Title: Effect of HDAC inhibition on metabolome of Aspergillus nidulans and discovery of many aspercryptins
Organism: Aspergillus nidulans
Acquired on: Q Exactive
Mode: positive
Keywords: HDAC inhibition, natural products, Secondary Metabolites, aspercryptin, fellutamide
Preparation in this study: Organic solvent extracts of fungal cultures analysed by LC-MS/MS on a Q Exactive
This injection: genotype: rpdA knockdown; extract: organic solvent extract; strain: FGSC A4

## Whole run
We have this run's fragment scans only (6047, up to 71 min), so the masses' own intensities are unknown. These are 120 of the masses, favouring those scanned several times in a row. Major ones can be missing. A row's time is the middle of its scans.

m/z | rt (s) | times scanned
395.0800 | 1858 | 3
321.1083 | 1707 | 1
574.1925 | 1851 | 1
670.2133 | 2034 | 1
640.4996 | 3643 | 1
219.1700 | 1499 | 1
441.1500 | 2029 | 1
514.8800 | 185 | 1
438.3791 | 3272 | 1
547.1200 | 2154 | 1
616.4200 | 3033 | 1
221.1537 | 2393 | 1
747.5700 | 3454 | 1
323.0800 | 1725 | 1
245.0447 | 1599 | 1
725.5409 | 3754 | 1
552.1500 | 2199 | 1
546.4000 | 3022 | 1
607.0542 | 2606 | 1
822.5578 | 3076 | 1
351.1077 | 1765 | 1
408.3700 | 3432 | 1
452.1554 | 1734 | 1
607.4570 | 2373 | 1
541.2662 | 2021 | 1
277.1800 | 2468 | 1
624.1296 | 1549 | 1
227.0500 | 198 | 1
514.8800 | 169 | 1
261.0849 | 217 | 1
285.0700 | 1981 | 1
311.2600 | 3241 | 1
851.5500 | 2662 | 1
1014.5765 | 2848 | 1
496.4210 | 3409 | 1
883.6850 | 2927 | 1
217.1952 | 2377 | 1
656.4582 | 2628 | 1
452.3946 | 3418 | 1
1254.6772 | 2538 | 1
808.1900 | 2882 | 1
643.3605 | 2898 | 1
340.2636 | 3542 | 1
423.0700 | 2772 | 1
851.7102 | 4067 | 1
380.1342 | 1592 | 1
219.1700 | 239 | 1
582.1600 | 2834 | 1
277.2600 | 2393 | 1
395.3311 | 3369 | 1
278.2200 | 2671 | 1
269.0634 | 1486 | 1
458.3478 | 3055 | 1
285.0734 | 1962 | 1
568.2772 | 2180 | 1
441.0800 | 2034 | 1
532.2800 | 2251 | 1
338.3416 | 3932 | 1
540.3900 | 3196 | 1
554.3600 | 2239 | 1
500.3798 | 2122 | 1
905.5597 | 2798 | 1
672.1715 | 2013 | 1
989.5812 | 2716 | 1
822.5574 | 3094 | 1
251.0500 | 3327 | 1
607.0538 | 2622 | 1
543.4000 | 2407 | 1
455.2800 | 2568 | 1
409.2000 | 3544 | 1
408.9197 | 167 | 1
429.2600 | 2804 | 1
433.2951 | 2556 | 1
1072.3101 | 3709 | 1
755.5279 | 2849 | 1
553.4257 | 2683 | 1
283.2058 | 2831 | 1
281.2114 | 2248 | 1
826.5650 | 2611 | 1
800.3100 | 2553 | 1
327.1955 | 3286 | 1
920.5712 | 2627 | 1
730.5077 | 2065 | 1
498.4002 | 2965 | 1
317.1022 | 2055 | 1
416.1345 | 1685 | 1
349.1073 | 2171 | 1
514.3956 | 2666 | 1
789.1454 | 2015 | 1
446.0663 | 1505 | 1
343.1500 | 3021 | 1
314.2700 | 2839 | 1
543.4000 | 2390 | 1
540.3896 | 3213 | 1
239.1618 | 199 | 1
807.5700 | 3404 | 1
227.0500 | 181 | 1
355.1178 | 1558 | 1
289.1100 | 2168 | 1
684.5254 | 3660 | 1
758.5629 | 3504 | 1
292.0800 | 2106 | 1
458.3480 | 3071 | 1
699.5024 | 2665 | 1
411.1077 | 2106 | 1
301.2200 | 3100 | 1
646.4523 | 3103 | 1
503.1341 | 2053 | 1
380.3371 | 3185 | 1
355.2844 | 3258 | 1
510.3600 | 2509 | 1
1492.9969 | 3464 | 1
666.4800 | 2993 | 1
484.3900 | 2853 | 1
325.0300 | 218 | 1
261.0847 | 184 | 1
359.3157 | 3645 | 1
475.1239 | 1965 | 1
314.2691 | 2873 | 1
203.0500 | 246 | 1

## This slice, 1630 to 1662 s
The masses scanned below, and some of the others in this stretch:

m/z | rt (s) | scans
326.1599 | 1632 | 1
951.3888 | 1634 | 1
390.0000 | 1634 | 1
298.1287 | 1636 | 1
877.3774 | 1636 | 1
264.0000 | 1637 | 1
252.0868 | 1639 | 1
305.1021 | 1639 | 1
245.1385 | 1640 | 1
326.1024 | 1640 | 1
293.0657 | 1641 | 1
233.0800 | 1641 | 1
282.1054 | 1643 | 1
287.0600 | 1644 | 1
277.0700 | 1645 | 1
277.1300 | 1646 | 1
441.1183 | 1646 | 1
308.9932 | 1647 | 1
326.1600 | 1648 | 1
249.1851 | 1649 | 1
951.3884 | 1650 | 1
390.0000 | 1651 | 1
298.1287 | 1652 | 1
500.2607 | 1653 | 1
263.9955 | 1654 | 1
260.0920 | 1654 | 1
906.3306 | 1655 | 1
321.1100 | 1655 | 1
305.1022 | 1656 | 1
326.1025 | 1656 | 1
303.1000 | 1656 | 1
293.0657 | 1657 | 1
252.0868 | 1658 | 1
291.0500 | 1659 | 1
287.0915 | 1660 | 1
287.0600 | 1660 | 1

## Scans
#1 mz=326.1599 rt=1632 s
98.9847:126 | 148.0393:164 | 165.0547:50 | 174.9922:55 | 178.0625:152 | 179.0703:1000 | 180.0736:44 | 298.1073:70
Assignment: Assigned product ions: 179.0703 C10H11O3+, 165.0547 C9H9O3+. Best ion formula, uncertain: C16H24NO6+. (p = 0.81)

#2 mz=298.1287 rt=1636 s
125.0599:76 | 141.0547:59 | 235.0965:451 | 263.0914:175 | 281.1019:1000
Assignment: Ion C14H20NO6+, likely [M+NH4]+ of C14H16O6; structure open. (p = 1.00)

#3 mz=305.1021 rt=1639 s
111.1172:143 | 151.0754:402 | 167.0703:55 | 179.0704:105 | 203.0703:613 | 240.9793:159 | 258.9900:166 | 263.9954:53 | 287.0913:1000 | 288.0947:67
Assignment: Ion C16H17O6+, likely [M+H]+ of C16H16O6; structure open. (p = 0.99)

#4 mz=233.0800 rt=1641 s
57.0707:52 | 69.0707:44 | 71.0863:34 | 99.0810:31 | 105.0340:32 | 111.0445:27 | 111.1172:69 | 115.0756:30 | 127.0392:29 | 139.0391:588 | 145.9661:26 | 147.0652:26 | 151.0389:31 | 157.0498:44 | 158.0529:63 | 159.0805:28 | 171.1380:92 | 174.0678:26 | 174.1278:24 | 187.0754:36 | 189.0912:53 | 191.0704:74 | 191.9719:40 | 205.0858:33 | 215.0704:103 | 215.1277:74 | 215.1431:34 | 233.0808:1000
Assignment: Precursor loses H2O to 215.0704, C2H2O to 191.0704. Ion C13H13O4+, likely [M+H]+ of C13H12O4; structure open. (p = 0.82)

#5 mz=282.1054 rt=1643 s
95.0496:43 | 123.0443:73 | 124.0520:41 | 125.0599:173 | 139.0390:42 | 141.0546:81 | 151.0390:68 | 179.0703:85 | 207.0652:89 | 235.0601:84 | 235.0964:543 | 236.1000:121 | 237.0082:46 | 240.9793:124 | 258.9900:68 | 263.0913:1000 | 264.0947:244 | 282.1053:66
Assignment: Probably not a sample metabolite as such: calcium adduct ion, CaC9H24NO4S+. (p = 0.60)

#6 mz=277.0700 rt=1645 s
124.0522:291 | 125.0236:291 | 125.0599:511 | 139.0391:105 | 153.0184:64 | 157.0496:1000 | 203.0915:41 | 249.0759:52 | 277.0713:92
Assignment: Best ion formula, uncertain: C14H13O6+. (p = 0.53)

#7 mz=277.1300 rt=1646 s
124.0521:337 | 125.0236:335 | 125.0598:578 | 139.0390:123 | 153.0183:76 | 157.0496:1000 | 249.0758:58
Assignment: Tentatively Triethyl citrate, CCOC(=O)CC(O)(CC(=O)OCC)C(=O)OCC or a related isomer (C12H20O7, [M+H]+). (p = 0.65).
Candidates for C12H20O7 [M+H]+, with the chance of each: Triethyl citrate, CCOC(=O)CC(O)(CC(=O)OCC)C(=O)OCC (0.37); something else (0.63)

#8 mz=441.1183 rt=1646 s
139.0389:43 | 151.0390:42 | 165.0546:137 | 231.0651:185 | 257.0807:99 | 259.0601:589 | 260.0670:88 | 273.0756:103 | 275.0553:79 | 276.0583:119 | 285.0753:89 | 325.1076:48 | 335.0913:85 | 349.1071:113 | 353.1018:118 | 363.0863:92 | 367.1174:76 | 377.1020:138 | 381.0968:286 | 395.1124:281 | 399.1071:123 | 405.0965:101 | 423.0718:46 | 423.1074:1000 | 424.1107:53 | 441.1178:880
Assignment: Ion C23H21O9+, likely [M+H]+ of C23H20O9; structure open. (p = 0.92)

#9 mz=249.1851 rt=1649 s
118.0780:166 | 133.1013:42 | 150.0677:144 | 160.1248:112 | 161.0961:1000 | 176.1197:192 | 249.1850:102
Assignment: The ion is C16H25O2+. (p = 0.98)

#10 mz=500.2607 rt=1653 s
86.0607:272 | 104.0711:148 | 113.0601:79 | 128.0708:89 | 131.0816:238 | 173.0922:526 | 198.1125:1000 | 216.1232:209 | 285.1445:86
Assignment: Low-mass fragments fit 173.0922 C7H13N2O3+, 131.0816 C5H11N2O2+, 128.0708 C6H10NO2+, 104.0711 C4H10NO2+, 86.0607 C4H8NO+. Ranked ion formulas (unconfirmed): C23H38N3O9+, score 0.16.

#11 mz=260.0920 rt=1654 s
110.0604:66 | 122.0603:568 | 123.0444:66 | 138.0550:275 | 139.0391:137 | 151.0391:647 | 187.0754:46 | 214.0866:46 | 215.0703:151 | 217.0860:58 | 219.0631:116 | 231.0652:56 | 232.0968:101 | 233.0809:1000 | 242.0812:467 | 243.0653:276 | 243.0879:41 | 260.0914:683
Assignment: Assigned ions: 233.0809 C13H13O4+, 151.0391 C8H7O3+. The ion is C14H14NO4+. (p = 1.00)

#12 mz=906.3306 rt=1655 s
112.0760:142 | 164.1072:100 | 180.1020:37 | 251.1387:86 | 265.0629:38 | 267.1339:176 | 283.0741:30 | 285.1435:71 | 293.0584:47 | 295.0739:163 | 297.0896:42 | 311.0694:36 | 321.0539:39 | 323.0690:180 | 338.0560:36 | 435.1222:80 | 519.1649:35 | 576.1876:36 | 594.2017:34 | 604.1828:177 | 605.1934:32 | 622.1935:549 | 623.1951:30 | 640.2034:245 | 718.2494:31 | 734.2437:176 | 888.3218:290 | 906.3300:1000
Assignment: Precursor loses H2O to 888.3218. Low-mass fragments fit 164.1072 C10H14NO+, 112.0760 C6H10NO+.

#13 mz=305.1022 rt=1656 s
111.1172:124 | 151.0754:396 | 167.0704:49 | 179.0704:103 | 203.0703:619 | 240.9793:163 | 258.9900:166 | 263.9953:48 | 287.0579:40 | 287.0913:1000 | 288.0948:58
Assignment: Ion C16H17O6+, likely [M+H]+ of C16H16O6; structure open. (p = 0.99)

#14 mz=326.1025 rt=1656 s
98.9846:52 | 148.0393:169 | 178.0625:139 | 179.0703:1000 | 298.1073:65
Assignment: Fragment formulas: 179.0703 C10H11O3+, 148.0393 C8H6NO2+. Ion C18H16NO5+, likely [M+H]+ of C18H15NO5; structure open. (p = 0.75)

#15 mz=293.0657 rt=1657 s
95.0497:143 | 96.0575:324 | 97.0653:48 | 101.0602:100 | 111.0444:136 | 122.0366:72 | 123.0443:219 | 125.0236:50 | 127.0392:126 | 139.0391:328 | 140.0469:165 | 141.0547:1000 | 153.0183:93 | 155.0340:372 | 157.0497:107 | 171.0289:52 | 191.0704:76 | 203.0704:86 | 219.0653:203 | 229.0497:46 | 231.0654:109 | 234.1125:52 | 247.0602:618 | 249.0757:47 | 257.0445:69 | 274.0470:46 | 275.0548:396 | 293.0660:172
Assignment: Ion C14H13O7+, likely [M+H]+ of C14H12O7; structure open. (p = 0.92)

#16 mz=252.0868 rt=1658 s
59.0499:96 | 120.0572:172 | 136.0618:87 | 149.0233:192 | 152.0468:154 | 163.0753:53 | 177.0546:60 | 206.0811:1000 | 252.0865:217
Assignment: Ion C12H14NO5+, likely [M+H]+ of C12H13NO5; structure open. (p = 0.81)

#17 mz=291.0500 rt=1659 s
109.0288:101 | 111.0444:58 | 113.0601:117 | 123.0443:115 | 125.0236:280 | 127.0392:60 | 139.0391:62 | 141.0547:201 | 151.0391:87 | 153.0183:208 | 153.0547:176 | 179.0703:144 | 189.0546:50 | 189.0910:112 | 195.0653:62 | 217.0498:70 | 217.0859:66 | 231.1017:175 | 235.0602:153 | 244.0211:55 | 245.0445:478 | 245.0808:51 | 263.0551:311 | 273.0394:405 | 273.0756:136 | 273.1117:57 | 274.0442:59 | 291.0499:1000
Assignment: Ion C14H11O7+, likely [M+H]+ of C14H10O7; structure open. (p = 0.97)

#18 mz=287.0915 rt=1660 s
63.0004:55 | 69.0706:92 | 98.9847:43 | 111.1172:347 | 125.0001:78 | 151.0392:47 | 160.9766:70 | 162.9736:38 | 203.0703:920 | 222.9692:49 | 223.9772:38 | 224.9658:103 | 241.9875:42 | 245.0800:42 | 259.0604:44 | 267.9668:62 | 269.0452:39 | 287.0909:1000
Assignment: Best ion formula, uncertain: C16H15O5+. (p = 0.59)

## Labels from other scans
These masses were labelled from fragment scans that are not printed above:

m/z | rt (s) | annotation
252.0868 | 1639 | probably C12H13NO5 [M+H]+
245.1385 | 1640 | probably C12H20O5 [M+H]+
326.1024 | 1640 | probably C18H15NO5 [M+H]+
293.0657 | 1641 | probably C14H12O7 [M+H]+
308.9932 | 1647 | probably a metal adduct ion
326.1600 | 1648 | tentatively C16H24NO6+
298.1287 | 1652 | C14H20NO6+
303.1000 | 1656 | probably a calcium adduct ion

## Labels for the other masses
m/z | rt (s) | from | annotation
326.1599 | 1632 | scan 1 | tentatively C16H24NO6+
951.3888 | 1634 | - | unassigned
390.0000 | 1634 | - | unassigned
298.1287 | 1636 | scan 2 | probably C14H16O6 [M+NH4]+
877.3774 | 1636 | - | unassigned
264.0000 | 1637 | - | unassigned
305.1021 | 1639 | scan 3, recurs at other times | probably C16H16O6 [M+H]+ (perhaps background, or a peak's tail)
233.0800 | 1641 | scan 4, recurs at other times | probably C13H12O4 [M+H]+ (perhaps background, or a peak's tail)
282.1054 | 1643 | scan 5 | probably a calcium adduct ion
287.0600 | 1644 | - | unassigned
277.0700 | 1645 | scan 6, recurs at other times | tentatively C14H13O6+ (perhaps background, or a peak's tail)
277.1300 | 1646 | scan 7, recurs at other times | tentatively Triethyl citrate or an isomer, C12H20O7 [M+H]+, usually a lab contaminant (perhaps background, or a peak's tail)
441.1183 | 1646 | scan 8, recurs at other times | probably C23H20O9 [M+H]+ (perhaps background, or a peak's tail)
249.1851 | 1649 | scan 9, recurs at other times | C16H25O2+ (perhaps background, or a peak's tail)
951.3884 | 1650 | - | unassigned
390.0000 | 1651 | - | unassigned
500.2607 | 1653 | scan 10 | unassigned
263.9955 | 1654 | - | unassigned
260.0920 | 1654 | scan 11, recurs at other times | C14H14NO4+ (perhaps background, or a peak's tail)
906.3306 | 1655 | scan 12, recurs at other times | unassigned (perhaps background, or a peak's tail)
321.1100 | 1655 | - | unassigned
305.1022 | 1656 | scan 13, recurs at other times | probably C16H16O6 [M+H]+ (perhaps background, or a peak's tail)
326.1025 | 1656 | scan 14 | probably C18H15NO5 [M+H]+
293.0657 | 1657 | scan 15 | probably C14H12O7 [M+H]+
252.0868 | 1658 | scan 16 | probably C12H13NO5 [M+H]+
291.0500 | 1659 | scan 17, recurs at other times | probably C14H10O7 [M+H]+ (perhaps background, or a peak's tail)
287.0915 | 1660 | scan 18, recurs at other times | tentatively C16H15O5+ (perhaps background, or a peak's tail)
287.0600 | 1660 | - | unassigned